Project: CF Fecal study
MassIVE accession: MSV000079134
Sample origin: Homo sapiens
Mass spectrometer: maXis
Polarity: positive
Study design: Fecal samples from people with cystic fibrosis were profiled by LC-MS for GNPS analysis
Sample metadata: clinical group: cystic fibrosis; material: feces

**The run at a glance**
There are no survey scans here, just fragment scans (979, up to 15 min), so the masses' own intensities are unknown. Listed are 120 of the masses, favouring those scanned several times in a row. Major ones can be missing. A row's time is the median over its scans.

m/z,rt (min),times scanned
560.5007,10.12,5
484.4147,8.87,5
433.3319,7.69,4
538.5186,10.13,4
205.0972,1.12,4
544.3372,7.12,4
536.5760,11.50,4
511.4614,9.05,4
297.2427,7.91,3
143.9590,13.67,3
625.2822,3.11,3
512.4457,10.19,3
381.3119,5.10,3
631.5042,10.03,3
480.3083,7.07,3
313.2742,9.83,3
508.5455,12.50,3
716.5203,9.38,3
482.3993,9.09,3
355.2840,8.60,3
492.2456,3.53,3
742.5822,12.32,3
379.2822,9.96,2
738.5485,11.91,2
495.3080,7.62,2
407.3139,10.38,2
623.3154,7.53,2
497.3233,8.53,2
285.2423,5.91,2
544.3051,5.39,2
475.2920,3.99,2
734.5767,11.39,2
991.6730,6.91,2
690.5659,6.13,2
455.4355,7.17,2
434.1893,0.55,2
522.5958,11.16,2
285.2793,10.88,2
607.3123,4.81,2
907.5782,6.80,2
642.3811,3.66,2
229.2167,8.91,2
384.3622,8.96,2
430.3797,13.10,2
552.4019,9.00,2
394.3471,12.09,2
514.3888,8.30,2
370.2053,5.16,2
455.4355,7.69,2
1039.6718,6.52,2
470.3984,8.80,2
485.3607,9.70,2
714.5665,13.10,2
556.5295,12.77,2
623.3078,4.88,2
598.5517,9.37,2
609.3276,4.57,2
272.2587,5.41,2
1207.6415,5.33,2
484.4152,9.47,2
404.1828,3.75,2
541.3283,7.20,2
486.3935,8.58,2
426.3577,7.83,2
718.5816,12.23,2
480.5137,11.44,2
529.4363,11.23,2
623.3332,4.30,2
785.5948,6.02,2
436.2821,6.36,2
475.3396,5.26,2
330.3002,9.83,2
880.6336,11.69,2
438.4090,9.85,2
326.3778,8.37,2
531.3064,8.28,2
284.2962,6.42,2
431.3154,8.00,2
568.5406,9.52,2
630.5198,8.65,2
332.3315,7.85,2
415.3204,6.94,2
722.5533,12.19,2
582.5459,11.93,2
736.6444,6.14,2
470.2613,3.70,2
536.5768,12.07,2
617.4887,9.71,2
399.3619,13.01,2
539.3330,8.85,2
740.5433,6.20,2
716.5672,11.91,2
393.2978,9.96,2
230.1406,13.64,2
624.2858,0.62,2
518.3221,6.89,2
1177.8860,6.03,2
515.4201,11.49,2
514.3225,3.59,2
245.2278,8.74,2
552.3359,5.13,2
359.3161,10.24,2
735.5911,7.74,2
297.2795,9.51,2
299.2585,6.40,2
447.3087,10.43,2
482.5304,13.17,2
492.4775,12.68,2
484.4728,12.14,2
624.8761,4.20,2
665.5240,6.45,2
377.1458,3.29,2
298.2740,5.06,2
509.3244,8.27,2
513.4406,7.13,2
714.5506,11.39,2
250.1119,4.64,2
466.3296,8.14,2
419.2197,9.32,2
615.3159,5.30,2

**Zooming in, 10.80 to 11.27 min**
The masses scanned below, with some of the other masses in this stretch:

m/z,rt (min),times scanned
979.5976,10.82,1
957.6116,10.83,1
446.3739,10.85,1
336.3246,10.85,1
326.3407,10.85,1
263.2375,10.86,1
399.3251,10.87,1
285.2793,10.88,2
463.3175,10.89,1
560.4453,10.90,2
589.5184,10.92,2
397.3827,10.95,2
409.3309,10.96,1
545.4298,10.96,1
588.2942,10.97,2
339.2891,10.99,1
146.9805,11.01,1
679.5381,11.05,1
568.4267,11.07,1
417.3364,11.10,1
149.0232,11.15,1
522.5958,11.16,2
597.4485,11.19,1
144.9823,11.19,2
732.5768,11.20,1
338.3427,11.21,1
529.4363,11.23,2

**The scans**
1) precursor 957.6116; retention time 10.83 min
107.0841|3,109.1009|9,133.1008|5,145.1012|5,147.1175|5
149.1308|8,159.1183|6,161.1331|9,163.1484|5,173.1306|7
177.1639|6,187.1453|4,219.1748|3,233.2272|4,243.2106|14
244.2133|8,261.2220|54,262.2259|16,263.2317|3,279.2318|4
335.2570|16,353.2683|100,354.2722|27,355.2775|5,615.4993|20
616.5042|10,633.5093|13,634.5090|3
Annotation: Neutral losses: C12H20O10 to 633.5093. Fragments with one fitting formula: 163.1484 C12H19+, 161.1331 C12H17+, 147.1175 C11H15+, 133.1008 C10H13+, 109.1009 C8H13+. No formula scored well. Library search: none.

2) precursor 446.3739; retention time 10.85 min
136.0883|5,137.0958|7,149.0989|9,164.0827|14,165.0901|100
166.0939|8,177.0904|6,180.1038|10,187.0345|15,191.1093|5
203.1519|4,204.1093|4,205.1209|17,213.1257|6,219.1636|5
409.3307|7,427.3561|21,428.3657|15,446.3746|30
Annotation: Candidate ion formulas, none certain: C27H48N3O2+, score 0.78. The first would be C27H47N3O2 as [M+H]+. Under C27H48N3O2+: peaks explained: 428.3657 C27H46N3O+, 177.0904 C11H13O2+, 165.0901 C10H13O2+, 164.0827 C8H10N3O+, 137.0958 C9H13O+. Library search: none.

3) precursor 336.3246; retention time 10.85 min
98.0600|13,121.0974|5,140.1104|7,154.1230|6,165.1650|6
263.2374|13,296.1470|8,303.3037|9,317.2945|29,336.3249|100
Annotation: Best ion formula, uncertain: C22H42NO+. This scan alone may not settle the call.

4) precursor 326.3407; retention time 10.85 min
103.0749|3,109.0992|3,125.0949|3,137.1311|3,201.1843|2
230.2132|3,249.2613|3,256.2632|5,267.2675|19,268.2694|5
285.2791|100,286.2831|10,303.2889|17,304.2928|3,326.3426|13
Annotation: The ion is C21H44NO+. This scan alone may not settle the call. Much of the strong signal is not assigned to this ion.

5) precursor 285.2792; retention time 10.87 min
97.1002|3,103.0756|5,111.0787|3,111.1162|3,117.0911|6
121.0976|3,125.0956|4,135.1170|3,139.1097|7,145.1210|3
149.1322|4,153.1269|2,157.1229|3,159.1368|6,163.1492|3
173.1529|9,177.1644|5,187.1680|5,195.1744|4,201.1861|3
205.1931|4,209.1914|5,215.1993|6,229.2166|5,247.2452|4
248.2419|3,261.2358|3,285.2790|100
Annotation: The ion is C18H37O2+.
Peak formulas, by exact mass:
285.2790: C18H37O2+ precursor
229.2166: C14H29O2+ (loss of C4H8)
215.1993: C13H27O2+ (loss of C5H10)
201.1861: C12H25O2+ (loss of C6H12)
187.1680: C11H23O2+ (loss of C7H14)
173.1529: C10H21O2+
159.1368: C9H19O2+
157.1229: C9H17O2+
153.1269: C10H17O+
149.1322: C11H17+
135.1170: C10H15+
125.0956: C8H13O+
117.0911: C6H13O2+
111.1162: C8H15+
103.0756: C5H11O2+
97.1002: C7H13+

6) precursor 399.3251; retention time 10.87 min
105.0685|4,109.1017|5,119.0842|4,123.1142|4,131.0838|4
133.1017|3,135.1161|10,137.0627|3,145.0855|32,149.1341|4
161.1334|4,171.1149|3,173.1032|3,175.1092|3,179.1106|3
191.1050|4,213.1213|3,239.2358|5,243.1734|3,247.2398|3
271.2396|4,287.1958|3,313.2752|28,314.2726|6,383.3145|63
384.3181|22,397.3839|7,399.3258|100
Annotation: Fragments with one fitting formula: 161.1334 C12H17+, 109.1017 C8H13+. No formula scored well. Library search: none.

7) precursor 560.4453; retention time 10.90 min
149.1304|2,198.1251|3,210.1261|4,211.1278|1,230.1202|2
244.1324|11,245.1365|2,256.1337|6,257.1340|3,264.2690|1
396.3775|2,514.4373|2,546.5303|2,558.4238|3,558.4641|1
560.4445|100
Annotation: Neutral losses: CH2O2 to 514.4373. Candidate ion formulas, none certain: C33H58N3O4+, score 0.08. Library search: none.

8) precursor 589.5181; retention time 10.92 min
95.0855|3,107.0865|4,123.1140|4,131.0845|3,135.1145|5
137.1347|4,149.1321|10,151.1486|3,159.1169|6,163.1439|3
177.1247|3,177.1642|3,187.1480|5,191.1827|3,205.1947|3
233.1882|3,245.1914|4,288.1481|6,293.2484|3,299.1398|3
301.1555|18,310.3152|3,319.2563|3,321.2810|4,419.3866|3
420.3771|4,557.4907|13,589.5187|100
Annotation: The ion is C38H69O4+. This scan alone may not settle the call.

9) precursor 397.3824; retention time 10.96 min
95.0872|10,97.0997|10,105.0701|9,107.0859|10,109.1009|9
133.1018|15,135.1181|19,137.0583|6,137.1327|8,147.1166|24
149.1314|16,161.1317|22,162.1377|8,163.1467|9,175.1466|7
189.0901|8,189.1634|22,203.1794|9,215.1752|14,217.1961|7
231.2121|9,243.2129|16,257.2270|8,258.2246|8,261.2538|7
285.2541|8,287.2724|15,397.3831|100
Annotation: Best ion formula, uncertain: C29H49+.
Peak formulas, by exact mass:
397.3831: C29H49+ precursor
287.2724: C21H35+
257.2270: C19H29+
231.2121: C17H27+
217.1961: C16H25+
203.1794: C15H23+
189.1634: C14H21+
161.1317: C12H17+
149.1314: C11H17+
147.1166: C11H15+
137.1327: C10H17+
133.1018: C10H13+
109.1009: C8H13+
107.0859: C8H11+
105.0701: C8H9+
Candidates for C29H48 [M+H]+, with the chance of each:
CC(=CC(C)C1CCC2C3CC=C4CC(C)CCC4(C)C3CCC12C)CC(C)C 0.16
C=C(CCC(C)C1CCC2C3CC=C4CC(C)CCC4(C)C3CCC12C)C(C)C 0.07
CC(C)=CCCC(C)C1CCC2C3CC=C4C(C)(C)CCCC4(C)C3CCC12C 0.06
not listed 0.71

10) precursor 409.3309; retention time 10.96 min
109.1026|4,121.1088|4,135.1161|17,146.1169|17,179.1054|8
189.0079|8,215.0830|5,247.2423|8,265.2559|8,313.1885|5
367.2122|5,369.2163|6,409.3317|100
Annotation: Best ion formula, uncertain: C25H45O4+. This scan alone may not settle the call.

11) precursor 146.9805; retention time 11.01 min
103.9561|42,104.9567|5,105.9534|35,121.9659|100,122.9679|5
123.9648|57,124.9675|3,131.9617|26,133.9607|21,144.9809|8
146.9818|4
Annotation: Likely inorganic or metal-containing ion.

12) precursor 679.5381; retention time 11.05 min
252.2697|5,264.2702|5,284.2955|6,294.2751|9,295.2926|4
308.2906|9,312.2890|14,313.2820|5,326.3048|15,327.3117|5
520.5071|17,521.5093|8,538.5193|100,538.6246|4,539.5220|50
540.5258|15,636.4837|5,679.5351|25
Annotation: A weak lead: PE-Cer 34:0;O3, C36H75N2O7P, [M+H]+.
Peak formulas, by exact mass:
679.5351: C36H76N2O7P+ precursor
538.5193: C34H68NO3+
520.5071: C34H66NO2+
326.3048: C20H40NO2+
312.2890: C19H38NO2+
284.2955: C18H38NO+
264.2702: C18H34N+
252.2697: C17H34N+

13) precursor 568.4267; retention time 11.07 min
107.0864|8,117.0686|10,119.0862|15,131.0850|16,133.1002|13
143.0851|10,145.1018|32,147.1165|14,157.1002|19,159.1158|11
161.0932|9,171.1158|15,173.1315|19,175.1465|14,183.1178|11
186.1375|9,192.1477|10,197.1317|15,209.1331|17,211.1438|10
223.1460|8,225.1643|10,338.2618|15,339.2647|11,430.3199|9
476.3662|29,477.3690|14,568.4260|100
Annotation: Fragments with one fitting formula: 147.1165 C11H15+, 145.1018 C11H13+, 143.0851 C11H11+, 131.0850 C10H11+, 119.0862 C9H11+, 107.0864 C8H11+. No formula scored well. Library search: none.

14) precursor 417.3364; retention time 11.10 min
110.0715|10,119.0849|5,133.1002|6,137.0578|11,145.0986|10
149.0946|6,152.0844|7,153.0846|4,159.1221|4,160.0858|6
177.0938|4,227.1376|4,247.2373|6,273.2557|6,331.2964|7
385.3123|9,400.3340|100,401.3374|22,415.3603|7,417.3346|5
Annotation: Ion C27H45O3+, likely [M+H]+ of C27H44O3; structure open. Likely class: Steroids and steroid derivatives.
Peak formulas, by exact mass:
417.3346: C27H45O3+ precursor
400.3340: C27H44O2+•
385.3123: C26H41O2+ (loss of CH4O)
273.2557: C20H33+
133.1002: C10H13+
119.0849: C9H11+
Candidates for C27H44O3 [M+H]+, with the chance of each:
Tacalcitol, C=C1C(=CC=C2CCCC3(C)C2CCC3C(C)CCC(O)C(C)C)CC(O)CC1O 0.31
Secalciferol, C=C1CCC(O)CC1=CC=C1CCCC2(C)C1CCC2C(C)CCC(O)C(C)(C)O 0.20
Paricalcitol, CC(C=CC(C)C(C)(C)O)C1CCC2C(=CC=C3CC(O)CC(O)C3)CCCC21C 0.08
1alpha,25-Dihydroxy-previtamin D3, CC1=C(C=CC2=CCCC3(C)C2CCC3C(C)CCCC(C)(C)O)CC(O)CC1O 0.07
C=C1CCC(O)(OO)CC1=CC=C1CCCC2(C)C1CCC2C(C)CCCC(C)C 0.06
not listed 0.28

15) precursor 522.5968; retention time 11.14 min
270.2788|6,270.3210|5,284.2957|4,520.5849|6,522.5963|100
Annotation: The ion is C36H76N+.

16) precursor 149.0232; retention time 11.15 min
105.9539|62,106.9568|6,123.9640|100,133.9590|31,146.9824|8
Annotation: Likely inorganic or metal-containing ion.

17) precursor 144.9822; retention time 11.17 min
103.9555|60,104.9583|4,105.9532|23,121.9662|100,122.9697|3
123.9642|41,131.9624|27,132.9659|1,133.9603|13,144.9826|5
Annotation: Likely inorganic or metal-containing ion.

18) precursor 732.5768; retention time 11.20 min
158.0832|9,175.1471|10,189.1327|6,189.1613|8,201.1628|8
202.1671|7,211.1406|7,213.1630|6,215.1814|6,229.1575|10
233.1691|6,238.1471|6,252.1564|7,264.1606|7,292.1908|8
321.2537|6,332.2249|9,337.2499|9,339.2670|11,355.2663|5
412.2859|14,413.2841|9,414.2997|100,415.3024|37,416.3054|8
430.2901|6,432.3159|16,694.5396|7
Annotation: Best ion formula, uncertain: C44H78NO7+.
Peak formulas, by exact mass:
414.2997: C26H40NO3+
339.2670: C24H35O+
292.1908: C17H26NO3+
264.1606: C15H22NO3+
229.1575: C16H21O+
213.1630: C16H21+
201.1628: C15H21+
175.1471: C13H19+

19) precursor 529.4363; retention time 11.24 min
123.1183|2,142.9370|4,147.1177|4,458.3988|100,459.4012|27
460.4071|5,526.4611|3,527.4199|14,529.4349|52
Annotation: Candidate ion formulas, none certain: C33H57N2O3+, score 0.38. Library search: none.

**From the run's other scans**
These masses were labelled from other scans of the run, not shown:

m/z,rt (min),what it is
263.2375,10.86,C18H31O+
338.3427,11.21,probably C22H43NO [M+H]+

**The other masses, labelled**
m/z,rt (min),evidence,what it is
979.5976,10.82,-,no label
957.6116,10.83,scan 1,no label
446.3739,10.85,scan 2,no label
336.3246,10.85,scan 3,tentatively C22H42NO+
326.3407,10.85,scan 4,probably C21H44NO+ (the spectrum may be mixed)
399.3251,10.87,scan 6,no label
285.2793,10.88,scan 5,C18H37O2+
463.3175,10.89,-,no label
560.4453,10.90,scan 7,no label
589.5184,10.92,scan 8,probably C38H69O4+
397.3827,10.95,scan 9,tentatively C29H49+
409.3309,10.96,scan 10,tentatively C25H45O4+
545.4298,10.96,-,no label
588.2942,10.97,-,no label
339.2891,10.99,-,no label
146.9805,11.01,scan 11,probably an inorganic or metal-containing ion
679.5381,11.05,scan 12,"tentatively PE-Cer 34:0;O3, C36H75N2O7P [M+H]+"
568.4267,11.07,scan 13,no label
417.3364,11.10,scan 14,probably C27H44O3 [M+H]+
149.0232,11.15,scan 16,probably an inorganic or metal-containing ion
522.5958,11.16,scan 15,probably C36H76N+
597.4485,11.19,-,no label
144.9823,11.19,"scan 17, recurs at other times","probably an inorganic or metal-containing ion (perhaps background, or a peak's tail)"
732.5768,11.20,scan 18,tentatively C44H78NO7+
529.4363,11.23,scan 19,no label